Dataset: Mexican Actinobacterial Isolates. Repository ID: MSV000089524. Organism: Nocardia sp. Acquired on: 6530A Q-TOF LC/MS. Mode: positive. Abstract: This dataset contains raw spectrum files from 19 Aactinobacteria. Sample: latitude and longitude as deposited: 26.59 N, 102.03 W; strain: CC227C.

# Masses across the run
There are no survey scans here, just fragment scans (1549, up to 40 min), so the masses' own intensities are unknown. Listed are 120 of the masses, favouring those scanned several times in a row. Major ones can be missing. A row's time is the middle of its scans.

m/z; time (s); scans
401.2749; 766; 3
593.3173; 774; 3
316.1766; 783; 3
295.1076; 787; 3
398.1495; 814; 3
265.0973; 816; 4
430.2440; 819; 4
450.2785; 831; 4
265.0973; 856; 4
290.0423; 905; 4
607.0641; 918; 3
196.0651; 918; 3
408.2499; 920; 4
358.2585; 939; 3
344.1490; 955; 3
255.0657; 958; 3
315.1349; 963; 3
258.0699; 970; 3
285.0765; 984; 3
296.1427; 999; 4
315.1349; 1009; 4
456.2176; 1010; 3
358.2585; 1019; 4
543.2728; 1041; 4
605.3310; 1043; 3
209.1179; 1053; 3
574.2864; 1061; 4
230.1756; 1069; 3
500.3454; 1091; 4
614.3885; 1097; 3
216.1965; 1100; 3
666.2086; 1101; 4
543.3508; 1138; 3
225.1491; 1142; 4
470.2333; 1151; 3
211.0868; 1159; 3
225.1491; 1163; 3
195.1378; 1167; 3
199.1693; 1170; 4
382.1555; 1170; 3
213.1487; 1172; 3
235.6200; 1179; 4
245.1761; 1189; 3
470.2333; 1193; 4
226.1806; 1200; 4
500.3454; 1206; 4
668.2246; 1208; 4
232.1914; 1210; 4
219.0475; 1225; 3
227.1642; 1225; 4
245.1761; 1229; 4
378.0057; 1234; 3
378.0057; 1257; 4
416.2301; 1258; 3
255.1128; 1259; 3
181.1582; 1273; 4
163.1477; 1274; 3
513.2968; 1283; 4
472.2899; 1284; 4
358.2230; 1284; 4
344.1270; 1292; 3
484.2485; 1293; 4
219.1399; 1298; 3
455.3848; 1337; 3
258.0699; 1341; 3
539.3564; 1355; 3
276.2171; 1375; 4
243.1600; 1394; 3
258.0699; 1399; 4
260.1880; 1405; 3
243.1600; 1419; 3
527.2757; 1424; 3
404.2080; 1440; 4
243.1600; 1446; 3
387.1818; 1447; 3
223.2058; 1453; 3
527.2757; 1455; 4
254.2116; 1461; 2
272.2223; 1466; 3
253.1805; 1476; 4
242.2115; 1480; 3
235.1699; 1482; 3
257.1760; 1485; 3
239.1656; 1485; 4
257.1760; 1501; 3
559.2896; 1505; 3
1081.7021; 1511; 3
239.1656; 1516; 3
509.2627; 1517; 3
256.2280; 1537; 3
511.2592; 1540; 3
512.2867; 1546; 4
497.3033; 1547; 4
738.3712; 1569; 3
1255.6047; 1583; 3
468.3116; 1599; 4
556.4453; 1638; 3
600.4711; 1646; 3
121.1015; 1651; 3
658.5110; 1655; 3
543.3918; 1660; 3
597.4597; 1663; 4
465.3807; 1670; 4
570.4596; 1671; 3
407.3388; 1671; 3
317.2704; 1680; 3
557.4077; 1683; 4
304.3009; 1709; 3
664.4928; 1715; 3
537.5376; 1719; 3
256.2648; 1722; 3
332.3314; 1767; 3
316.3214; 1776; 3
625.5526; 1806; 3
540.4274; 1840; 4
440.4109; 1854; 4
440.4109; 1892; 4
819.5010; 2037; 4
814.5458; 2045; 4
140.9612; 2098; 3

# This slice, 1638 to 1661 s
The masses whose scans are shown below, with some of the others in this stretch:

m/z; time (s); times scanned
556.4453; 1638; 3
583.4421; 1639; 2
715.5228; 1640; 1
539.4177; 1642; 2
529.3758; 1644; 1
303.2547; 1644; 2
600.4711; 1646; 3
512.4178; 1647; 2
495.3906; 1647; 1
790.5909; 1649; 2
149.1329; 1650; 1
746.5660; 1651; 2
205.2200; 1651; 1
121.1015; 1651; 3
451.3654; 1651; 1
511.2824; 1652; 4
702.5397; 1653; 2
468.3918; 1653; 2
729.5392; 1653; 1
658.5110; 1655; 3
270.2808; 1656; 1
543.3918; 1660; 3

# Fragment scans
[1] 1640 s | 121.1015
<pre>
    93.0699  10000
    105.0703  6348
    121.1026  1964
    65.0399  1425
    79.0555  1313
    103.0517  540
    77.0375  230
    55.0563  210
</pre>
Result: Ion formula C9H13+; adduct and structure open. Confidence 1.00.
Peaks: 65.0399: C5H5+ (loss of C4H8); 79.0555: C6H7+ (loss of C3H6); 93.0699: C7H9+ (loss of C2H4); 105.0703: C8H9+ (loss of CH4); 121.1026: precursor

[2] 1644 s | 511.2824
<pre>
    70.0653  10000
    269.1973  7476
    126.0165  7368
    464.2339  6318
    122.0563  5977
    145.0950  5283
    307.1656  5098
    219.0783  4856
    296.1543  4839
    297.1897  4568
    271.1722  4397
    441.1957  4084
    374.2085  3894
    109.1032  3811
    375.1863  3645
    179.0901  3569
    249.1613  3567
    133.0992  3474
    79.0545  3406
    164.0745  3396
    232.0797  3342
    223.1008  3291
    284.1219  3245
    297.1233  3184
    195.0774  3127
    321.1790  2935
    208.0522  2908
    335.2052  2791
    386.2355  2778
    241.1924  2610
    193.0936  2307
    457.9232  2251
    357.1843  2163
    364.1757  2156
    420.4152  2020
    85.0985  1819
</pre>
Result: Fragments with one fitting formula: 145.0950 C6H13N2O2+, 70.0653 C4H8N+. Often a marker: 70.0653 (proline immonium); isomers are possible.

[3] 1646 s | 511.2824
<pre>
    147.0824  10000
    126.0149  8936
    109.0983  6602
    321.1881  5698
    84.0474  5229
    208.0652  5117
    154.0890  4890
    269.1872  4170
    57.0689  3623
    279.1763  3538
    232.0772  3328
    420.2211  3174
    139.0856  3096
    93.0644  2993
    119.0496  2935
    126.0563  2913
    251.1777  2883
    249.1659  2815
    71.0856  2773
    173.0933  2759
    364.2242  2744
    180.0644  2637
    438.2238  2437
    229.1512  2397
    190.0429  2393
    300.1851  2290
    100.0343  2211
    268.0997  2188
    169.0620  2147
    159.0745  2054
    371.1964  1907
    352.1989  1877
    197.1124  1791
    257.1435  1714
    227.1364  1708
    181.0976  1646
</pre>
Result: Precursor loses C3H9NO2 to 420.2211. Fragments with one fitting formula: 126.0563 C6H8NO2+, 71.0856 C5H11+, 57.0689 C4H9+.

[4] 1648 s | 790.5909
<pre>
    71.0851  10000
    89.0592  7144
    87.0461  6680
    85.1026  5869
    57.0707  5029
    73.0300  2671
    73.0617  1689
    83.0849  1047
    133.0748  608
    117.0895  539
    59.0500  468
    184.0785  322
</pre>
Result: C39H84NO14+; most likely C39H80O14 as [M+NH4]+. No structure assigned. Confidence 0.74.
Ranked candidates for C39H80O14 [M+NH4]+: CCCCCCCCCCOCC(C)OCC(C)OCC(C)OCCOCCOCCOCCOCCOCCOCCOCCOCCOCCO (in silico) (15%); CCCCCCCCCCCCCOCCOCCOCCOCCOCCOCCOCCOCCOCCOCCOCCOCCOCCO (3%); not listed (82%)
Peaks: 57.0707: C4H9+; 59.0500: C3H7O+; 71.0851: C5H11+; 73.0300: C3H5O2+; 83.0849: C6H11+; 85.1026: C6H13+; 89.0592: C4H9O2+; 117.0895: C6H13O2+

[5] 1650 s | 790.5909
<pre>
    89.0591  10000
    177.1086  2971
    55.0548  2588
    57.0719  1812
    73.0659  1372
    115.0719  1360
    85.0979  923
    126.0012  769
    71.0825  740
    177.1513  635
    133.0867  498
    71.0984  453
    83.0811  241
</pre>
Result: C39H84NO14+; most likely C39H80O14 as [M+NH4]+. No structure assigned. Confidence 0.83. Class: Organooxygen compounds.
Ranked candidates for C39H80O14 [M+NH4]+: CCCCCCCCCCCCCOCCOCCOCCOCCOCCOCCOCCOCCOCCOCCOCCOCCOCCO (26%); CC(C)CCCCCCCCCCOCCOCCOCCOCCOCCOCCOCCOCCOCCOCCOCCOCCOCCO (5%); not listed (69%)
Peaks: 55.0548: C4H7+; 73.0659: C4H9O+; 89.0591: C4H9O2+; 133.0867: C6H13O3+

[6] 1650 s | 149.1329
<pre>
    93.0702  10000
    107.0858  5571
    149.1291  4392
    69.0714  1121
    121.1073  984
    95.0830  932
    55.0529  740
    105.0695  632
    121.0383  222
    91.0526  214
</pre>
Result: Ion formula C11H17+; adduct and structure open. Confidence 1.00.
Peaks: 55.0529: C4H7+ (loss of C7H10); 69.0714: C5H9+ (loss of C6H8); 93.0702: C7H9+ (loss of C4H8); 105.0695: C8H9+ (loss of C3H8); 107.0858: C8H11+ (loss of C3H6)

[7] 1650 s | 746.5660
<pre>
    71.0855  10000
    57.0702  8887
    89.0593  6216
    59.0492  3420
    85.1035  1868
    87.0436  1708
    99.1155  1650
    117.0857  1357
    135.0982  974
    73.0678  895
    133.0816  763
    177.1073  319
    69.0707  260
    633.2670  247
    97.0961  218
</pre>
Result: C37H80NO13+; most likely C37H76O13 as [M+NH4]+. No structure assigned. Confidence 0.95.
Ranked candidates for C37H76O13 [M+NH4]+: CCCCCCCCOCC(C)OCC(C)OCC(C)OCC(C)OCC(C)OCCOCCOCCOCCOCCOCCOCCO (in silico) (16%); CCCCCCCCCCCCCOCCOCCOCCOCCOCCOCCOCCOCCOCCOCCOCCOCCO (3%); not listed (81%)
Peaks: 57.0702: C4H9+; 59.0492: C3H7O+; 71.0855: C5H11+; 87.0436: C4H7O2+; 89.0593: C4H9O2+; 99.1155: C7H15+

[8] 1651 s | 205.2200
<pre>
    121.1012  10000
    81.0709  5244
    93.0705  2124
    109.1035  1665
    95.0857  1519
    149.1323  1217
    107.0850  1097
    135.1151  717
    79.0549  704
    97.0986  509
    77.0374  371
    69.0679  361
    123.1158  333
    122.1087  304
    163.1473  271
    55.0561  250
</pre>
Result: Not annotated.

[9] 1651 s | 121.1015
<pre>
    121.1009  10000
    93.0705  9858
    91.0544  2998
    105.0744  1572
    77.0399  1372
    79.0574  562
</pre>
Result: Ion formula C9H13+; adduct and structure open. Confidence 1.00.
Peaks: 77.0399: C6H5+ (loss of C3H8); 91.0544: C7H7+ (loss of C2H6); 93.0705: C7H9+ (loss of C2H4); 121.1009: precursor

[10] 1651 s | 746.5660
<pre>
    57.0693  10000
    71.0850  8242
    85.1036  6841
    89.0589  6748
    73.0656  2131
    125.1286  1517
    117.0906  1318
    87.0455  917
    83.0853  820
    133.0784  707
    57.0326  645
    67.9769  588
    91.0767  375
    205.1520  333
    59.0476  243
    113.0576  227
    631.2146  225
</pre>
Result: Ion formula probably C37H80NO13+. Confidence 0.70.
Ranked candidates for C37H76O13 [M+NH4]+: CCCCCCCCCCCCCOCCOCCOCCOCCOCCOCCOCCOCCOCCOCCOCCOCCO (14%); CCCCCCCCCCCCOCCOCCOCCOCCOCCOCCOCCOCCOCCOCCOCCOCCOC (3%); CCCCCCCCCCCOCCOCCOCCOCCOCCOCCOCCOCCOCCOCCOCCOCCOCC (in silico) (3%); not listed (80%)
Peaks: 57.0326: C3H5O+; 57.0693: C4H9+; 71.0850: C5H11+; 73.0656: C4H9O+; 83.0853: C6H11+; 87.0455: C4H7O2+; 89.0589: C4H9O2+; 117.0906: C6H13O2+

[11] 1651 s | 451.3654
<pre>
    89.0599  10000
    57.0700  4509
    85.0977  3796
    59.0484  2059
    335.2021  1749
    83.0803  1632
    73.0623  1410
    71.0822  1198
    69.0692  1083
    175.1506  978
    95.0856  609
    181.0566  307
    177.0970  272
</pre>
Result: Ion formula probably C24H51O7+. Another ion of the same compound would help confirm this. Confidence 0.81.
Peaks: 57.0700: C4H9+; 59.0484: C3H7O+; 69.0692: C5H9+; 95.0856: C7H11+

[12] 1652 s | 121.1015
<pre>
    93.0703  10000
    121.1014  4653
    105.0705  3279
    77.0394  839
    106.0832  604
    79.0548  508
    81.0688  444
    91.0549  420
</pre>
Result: Ion formula C9H13+; adduct and structure open. Confidence 1.00.
Peaks: 77.0394: C6H5+ (loss of C3H8); 79.0548: C6H7+ (loss of C3H6); 81.0688: C6H9+ (loss of C3H4); 91.0549: C7H7+ (loss of C2H6); 93.0703: C7H9+ (loss of C2H4); 105.0705: C8H9+ (loss of CH4); 121.1014: precursor

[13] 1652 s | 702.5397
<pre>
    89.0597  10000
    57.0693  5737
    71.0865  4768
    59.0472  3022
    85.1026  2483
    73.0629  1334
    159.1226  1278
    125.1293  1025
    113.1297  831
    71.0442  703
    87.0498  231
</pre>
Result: C35H76NO12+; most likely C35H72O12 as [M+NH4]+. No structure assigned. Confidence 0.91. Class: Organooxygen compounds.
Ranked candidates for C35H72O12 [M+NH4]+: CCCCCCCCOCC(C)OCC(C)OCC(C)OCC(C)OCC(C)OCCOCCOCCOCCOCCOCCO (in silico) (13%); CCCCCCCCCCCCCOCCOCCOCCOCCOCCOCCOCCOCCOCCOCCOCCO (7%); not listed (80%)
Peaks: 57.0693: C4H9+; 59.0472: C3H7O+; 71.0865: C5H11+; 73.0629: C4H9O+; 85.1026: C6H13+; 89.0597: C4H9O2+

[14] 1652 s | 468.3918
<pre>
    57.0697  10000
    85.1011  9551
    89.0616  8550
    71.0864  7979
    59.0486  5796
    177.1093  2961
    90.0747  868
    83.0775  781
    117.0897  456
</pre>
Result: C24H54NO7+; most likely C24H50O7 as [M+NH4]+. No structure assigned. Confidence 0.80. Class: Organooxygen compounds.
Ranked candidates for C24H50O7 [M+NH4]+: Hexaethylene glycol monododecyl ether, CCCCCCCCCCCCOCCOCCOCCOCCOCCOCCO (45%); not listed (55%)
Peaks: 57.0697: C4H9+; 59.0486: C3H7O+; 71.0864: C5H11+; 85.1011: C6H13+; 117.0897: C6H13O2+

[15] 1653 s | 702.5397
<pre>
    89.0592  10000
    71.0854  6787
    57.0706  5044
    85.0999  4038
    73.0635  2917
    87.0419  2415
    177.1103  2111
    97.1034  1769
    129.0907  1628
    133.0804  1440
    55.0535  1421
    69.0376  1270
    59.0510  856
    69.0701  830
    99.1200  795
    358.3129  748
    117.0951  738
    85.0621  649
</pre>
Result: C35H76NO12+; most likely C35H72O12 as [M+NH4]+. No structure assigned. A better scan would help confirm this. Confidence 0.90.
Ranked candidates for C35H72O12 [M+NH4]+: CCCCCCCCOCC(C)OCC(C)OCC(C)OCC(C)OCC(C)OCCOCCOCCOCCOCCOCCO (in silico) (12%); CCCCCCCCCCCCCOCCOCCOCCOCCOCCOCCOCCOCCOCCOCCOCCO (6%); not listed (82%)
Peaks: 55.0535: C4H7+; 57.0706: C4H9+; 69.0701: C5H9+; 71.0854: C5H11+; 73.0635: C4H9O+; 85.0999: C6H13+; 89.0592: C4H9O2+; 129.0907: C7H13O2+; 177.1103: C8H17O4+; 358.3129: C24H40NO+

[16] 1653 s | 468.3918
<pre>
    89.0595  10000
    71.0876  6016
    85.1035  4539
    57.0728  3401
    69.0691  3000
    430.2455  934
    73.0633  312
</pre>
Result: Ion formula probably C24H54NO7+. A better scan would help confirm this. Much of the strong signal is not assigned to this ion.

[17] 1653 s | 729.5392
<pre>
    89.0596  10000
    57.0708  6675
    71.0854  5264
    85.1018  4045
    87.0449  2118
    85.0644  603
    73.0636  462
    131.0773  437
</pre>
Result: Comes out with scan 7, and the two masses fit one molecule, C37H76O13, as [M+NH4]+ there and [M+H]+ here. The ion is then C37H77O13+.
Peaks: 57.0708: C4H9+; 71.0854: C5H11+; 73.0636: C4H9O+; 85.0644: C5H9O+; 85.1018: C6H13+; 87.0449: C4H7O2+; 89.0596: C4H9O2+

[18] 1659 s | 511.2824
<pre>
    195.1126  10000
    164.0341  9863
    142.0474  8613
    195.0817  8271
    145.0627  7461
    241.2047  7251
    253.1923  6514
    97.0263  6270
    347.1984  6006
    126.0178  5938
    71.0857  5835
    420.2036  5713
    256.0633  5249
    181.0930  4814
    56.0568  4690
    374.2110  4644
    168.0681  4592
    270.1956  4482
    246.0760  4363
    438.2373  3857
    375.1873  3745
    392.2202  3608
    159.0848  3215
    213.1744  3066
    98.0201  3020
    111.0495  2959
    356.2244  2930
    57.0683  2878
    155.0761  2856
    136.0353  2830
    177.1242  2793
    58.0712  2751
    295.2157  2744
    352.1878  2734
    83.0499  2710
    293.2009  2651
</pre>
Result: Fragments with one fitting formula: 71.0857 C5H11+, 57.0683 C4H9+.

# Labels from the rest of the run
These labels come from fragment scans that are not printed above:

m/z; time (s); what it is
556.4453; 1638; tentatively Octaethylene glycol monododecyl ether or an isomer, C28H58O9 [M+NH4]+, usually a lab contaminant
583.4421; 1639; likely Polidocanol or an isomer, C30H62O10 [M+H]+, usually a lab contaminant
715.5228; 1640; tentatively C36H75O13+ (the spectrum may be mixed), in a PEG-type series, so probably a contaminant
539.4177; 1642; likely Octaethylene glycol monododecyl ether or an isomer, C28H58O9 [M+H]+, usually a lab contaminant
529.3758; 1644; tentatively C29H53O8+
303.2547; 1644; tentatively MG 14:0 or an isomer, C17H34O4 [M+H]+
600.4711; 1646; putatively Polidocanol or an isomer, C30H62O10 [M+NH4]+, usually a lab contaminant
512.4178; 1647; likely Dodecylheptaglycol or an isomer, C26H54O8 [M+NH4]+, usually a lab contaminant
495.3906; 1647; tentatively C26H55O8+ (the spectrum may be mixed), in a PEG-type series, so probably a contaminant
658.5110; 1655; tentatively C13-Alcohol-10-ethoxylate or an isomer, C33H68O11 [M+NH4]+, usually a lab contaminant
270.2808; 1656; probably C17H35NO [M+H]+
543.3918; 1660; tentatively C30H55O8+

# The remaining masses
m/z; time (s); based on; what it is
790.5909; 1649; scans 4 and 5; probably C39H80O14 [M+NH4]+
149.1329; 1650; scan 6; C11H17+
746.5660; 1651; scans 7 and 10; probably C37H76O13 [M+NH4]+
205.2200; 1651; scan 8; unassigned
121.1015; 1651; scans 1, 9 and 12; C9H13+
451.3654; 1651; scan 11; tentatively C24H51O7+, in a PEG-type series, so probably a contaminant
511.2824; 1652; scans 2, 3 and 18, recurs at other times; unassigned (perhaps background, or a peak's tail)
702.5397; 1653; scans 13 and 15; probably C35H72O12 [M+NH4]+
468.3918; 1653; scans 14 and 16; probably C24H50O7 [M+NH4]+, in a PEG-type series, so probably a contaminant
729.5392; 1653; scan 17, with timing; probably [M+H]+ of the molecule that gives 746.5660 (C37H76O13)

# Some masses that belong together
- At 1651 s, 2 masses probably come from one molecule, C37H76O13: 746.5660 [M+NH4]+ and 729.5392 [M+H]+.